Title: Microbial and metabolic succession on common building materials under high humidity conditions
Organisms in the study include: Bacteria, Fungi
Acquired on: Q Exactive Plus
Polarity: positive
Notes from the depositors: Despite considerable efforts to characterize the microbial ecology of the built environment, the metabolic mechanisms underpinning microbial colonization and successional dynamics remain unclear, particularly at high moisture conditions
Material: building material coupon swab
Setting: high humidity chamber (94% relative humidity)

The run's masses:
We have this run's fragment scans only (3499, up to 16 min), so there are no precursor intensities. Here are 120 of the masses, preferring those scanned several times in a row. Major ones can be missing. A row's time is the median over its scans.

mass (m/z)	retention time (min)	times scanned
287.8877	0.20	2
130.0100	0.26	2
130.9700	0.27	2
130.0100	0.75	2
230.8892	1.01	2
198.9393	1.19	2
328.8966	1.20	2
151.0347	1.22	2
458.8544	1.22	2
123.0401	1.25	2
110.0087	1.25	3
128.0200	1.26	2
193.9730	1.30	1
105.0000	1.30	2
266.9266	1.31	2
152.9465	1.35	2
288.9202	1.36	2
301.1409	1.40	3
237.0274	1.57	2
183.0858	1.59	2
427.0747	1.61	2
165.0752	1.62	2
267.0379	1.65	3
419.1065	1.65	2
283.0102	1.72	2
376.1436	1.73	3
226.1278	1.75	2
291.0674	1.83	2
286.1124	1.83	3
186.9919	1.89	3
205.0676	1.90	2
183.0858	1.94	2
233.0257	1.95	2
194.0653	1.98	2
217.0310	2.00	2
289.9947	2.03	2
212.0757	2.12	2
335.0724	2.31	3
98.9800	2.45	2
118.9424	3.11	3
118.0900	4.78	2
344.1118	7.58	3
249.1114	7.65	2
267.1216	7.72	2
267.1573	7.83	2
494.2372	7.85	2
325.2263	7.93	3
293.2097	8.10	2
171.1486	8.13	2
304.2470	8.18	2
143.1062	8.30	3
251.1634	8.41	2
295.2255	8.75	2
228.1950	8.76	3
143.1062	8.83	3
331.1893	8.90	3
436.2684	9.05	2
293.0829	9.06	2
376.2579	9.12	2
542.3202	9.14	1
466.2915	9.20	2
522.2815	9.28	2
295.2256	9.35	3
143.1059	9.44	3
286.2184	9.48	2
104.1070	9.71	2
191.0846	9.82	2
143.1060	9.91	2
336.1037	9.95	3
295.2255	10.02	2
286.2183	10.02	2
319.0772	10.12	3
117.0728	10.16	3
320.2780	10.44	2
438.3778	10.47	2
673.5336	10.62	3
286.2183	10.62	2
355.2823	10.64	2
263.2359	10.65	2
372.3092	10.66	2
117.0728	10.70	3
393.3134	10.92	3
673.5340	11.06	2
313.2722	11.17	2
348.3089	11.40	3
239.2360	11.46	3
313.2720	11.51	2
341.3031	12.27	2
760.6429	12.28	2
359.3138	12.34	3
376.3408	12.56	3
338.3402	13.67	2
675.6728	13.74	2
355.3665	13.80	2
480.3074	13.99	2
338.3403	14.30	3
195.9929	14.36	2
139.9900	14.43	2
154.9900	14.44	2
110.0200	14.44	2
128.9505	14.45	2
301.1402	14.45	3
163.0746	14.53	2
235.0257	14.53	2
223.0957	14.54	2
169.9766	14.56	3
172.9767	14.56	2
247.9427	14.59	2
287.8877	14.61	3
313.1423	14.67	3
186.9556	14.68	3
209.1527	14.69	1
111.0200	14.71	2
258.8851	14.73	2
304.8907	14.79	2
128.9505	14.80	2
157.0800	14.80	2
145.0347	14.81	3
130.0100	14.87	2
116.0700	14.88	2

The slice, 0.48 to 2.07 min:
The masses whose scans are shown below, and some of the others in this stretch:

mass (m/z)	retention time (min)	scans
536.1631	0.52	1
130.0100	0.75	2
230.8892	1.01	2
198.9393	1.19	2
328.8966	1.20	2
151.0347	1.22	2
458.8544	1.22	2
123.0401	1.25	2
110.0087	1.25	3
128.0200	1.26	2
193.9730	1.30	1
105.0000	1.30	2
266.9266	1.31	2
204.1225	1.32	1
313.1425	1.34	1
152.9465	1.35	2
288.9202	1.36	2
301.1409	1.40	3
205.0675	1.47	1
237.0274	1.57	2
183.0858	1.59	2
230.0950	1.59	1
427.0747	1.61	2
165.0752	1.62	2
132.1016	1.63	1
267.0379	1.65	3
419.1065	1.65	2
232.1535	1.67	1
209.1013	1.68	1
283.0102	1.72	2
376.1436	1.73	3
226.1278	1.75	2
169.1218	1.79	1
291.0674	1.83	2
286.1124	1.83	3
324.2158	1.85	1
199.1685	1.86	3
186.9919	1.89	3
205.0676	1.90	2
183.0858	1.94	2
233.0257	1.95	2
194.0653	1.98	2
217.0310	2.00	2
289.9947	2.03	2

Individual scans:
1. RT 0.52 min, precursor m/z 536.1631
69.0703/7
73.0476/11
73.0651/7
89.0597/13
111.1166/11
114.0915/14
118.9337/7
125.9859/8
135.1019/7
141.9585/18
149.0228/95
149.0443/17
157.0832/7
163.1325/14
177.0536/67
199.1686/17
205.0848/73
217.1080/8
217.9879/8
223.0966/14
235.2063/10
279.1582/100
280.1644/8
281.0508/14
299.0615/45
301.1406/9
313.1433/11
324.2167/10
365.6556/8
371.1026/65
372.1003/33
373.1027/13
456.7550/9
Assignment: By mass alone: 163.1325 C8H19O3+, 114.0915 C6H12NO+, 111.1166 C8H15+, 89.0597 C4H9O2+, 69.0703 C5H9+.

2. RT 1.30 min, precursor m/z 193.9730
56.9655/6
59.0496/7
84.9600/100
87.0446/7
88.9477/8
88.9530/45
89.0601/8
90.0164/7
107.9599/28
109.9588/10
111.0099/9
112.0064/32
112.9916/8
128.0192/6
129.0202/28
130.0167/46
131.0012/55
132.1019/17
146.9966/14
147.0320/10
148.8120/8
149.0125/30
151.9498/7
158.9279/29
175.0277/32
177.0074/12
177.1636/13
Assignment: Not annotated.

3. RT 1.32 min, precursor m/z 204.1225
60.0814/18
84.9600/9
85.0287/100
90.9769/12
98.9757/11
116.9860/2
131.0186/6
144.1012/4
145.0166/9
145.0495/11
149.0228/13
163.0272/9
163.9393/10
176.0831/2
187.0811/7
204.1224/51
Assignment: Composition C9H18NO4+; not identified further. Confidence 1.00.

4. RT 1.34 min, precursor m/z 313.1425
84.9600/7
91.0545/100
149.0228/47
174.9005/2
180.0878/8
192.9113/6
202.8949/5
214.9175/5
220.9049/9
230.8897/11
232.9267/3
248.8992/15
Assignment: Benzyl butyl phthalate, CCCCOC(=O)c1ccccc1C(=O)OCc1ccccc1 or a close isomer (C19H20O4, [M+H]+). Confidence 0.97.
Structure candidates for C19H20O4 [M+H]+, most likely first: 0.47 Benzyl butyl phthalate, CCCCOC(=O)c1ccccc1C(=O)OCc1ccccc1; 0.53 something else

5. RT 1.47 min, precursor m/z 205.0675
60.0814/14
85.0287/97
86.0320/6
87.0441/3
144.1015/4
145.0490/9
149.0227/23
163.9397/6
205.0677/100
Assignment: Mannitol, OCC(O)C(O)C(O)C(O)CO or a close isomer (C6H14O6, [M+Na]+). Confidence 0.93.

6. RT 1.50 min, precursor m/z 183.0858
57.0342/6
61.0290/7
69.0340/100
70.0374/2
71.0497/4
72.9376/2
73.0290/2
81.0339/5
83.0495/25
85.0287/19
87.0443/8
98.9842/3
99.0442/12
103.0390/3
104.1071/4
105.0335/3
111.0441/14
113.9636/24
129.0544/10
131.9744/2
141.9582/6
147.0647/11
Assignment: Level 3: C6H14O6 | [M+H]+ | Mannitol or isomer | OCC(O)C(O)C(O)C(O)CO

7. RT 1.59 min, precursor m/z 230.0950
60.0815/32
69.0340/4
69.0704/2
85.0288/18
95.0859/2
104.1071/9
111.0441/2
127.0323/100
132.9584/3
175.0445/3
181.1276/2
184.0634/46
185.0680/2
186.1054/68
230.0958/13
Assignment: Assigned product ions: 186.1054 C8H16N3S+, 127.0323 C5H7N2S+, 85.0288 C4H5O2+, 60.0815 C3H10N+. Composition C9H16N3O2S+; not identified further. Confidence 1.00.

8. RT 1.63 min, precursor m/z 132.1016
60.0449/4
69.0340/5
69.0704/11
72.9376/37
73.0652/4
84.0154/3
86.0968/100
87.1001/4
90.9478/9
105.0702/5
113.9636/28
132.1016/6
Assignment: Fragments: 86.0968 C5H12N+, 69.0704 C5H9+, 69.0340 C4H5O+. Likely formula C6H13NO2 ([M+H]+, ion C6H14NO2+). Confidence 0.99.
Structure candidates for C6H13NO2 [M+H]+, most likely first: 0.25 Leucine, CC(C)CC(N)C(=O)O; 0.11 Isoleucine, CCC(C)C(N)C(=O)O; 0.03 Norleucine, CCCCC(N)C(=O)O; 0.61 something else

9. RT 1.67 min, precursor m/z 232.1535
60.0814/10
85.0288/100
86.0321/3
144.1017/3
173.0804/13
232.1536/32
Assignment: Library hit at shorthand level: CAR 4:0 | C11H21NO4 | [M+H]+.

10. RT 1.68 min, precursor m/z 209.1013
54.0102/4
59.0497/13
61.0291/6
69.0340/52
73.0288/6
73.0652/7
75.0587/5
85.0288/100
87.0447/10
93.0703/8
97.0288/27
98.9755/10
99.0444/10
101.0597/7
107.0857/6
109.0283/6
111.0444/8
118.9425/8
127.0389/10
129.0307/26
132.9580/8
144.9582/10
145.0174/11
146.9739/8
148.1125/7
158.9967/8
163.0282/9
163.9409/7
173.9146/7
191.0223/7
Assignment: Likely formula C8H16O6 ([M+H]+, ion C8H17O6+). Confidence 0.93.

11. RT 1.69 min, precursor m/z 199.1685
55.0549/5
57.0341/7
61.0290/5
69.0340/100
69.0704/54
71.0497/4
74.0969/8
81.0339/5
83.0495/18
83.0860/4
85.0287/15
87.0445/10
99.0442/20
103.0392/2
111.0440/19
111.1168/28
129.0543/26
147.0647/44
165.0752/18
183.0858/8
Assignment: Composition C12H23O2+; not identified further. Confidence 0.91.

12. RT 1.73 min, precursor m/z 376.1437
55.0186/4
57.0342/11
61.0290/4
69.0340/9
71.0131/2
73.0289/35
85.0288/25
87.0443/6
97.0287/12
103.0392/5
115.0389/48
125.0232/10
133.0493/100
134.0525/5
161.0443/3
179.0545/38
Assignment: Lactobionic acid, C12H22O12, [M+NH4]+, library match (level 2). SMILES OCC1OC(OC(C(O)CO)C(O)C(O)C(=O)O)C(O)C(O)C1O Stereochemistry is not determined.

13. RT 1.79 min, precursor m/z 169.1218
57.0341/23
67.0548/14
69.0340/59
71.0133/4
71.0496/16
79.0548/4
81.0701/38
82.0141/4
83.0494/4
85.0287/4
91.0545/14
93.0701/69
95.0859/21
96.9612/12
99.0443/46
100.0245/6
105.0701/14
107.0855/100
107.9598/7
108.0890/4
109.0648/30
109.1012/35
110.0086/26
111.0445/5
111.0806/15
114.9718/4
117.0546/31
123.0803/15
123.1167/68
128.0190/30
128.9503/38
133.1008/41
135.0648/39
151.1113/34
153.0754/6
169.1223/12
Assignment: Fragment formulas: 123.1167 C9H15+, 107.0855 C8H11+, 93.0701 C7H9+, 69.0340 C4H5O+. Likely formula C10H16O2 ([M+H]+, ion C10H17O2+). Confidence 0.91.

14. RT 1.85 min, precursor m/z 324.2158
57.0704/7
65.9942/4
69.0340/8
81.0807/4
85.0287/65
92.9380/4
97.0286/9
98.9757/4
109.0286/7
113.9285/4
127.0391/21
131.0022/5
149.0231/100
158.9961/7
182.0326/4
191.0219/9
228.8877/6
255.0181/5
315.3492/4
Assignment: Composition C18H30NO4+; not identified further. Confidence 0.99.
Structure candidates for C18H26O4 [M+NH4]+, most likely first: 0.30 Dipentyl phthalate, CCCCCOC(=O)c1ccccc1C(=O)OCCCCC; 0.04 Monoisodecyl phthalate, CC(C)CCCCCCCOC(=O)c1ccccc1C(=O)O; 0.03 CC(C)CCCOC(=O)c1ccccc1C(=O)OCC(C)C; 0.63 something else

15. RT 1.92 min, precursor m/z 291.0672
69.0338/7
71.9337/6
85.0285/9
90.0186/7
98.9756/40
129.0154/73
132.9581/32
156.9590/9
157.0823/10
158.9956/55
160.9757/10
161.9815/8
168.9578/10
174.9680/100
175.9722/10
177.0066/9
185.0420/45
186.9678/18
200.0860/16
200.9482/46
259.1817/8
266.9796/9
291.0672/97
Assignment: Neutral losses: C6H10O5 to 129.0154. Best ion formula, uncertain: C9H16NaO9+. A better scan would help confirm this. Some main peaks are unassigned, so the spectrum may be mixed.

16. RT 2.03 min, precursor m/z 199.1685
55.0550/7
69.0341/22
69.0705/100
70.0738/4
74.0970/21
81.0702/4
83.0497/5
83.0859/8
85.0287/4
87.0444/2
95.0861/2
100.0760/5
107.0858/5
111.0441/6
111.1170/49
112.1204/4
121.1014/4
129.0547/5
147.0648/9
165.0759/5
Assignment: Likely formula C12H22O2 ([M+H]+, ion C12H23O2+). Confidence 0.87.

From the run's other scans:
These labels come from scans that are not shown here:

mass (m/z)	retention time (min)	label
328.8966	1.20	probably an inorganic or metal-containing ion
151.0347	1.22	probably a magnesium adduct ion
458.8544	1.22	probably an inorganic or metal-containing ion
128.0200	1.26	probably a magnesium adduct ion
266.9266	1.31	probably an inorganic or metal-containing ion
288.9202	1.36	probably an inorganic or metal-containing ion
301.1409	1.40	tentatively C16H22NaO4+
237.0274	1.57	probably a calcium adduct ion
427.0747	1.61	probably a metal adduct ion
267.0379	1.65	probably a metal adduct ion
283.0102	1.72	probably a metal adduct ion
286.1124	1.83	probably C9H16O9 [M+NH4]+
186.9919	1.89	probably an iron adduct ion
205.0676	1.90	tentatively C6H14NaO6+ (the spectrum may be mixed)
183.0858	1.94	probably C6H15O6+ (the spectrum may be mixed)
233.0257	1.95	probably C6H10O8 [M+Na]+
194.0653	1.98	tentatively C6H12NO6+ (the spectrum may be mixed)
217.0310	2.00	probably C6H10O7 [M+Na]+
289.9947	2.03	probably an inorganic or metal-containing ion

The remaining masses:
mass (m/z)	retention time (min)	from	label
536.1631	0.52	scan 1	no label
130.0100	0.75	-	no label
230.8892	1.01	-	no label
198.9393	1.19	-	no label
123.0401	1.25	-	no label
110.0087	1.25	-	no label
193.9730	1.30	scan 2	no label
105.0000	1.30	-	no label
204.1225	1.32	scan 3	C9H18NO4+
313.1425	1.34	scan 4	Benzyl butyl phthalate or an isomer, C19H20O4 [M+H]+, usually a lab contaminant
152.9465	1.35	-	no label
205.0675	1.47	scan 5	Mannitol or an isomer, C6H14O6 [M+Na]+
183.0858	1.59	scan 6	tentatively Mannitol or an isomer, C6H14O6 [M+H]+
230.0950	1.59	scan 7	C9H16N3O2S+
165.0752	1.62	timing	probably [M+H-H2O]+ of the molecule that gives 183.0858 (tentatively Mannitol or an isomer)
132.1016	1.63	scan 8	probably C6H13NO2 [M+H]+
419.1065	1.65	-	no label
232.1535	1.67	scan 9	putatively CAR 4:0, C11H21NO4 [M+H]+
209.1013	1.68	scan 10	probably C8H16O6 [M+H]+
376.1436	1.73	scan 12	putatively Lactobionic acid or an isomer, C12H22O12 [M+NH4]+
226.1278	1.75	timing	probably [M+NH4]+ of the molecule that gives 209.1013 (C8H16O6)
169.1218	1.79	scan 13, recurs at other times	probably C10H16O2 [M+H]+ (perhaps background, or a peak's tail)
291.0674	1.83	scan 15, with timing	probably [M+Na]+ of the molecule that gives 286.1124 (C9H16O9)
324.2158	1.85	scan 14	C18H30NO4+
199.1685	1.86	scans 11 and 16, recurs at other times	probably C12H22O2 [M+H]+ (perhaps background, or a peak's tail)

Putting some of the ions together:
- At 1.59 min, 2 masses probably come from one molecule, tentatively Mannitol or an isomer (C6H14O6): 183.0858 [M+H]+ and 165.0752 [M+H-H2O]+.
- At 1.68 min, 2 masses probably come from one molecule, C8H16O6: 209.1013 [M+H]+ and 226.1278 [M+NH4]+.
- At 1.83 min, 2 masses probably come from one molecule, C9H16O9: 286.1124 [M+NH4]+ and 291.0674 [M+Na]+.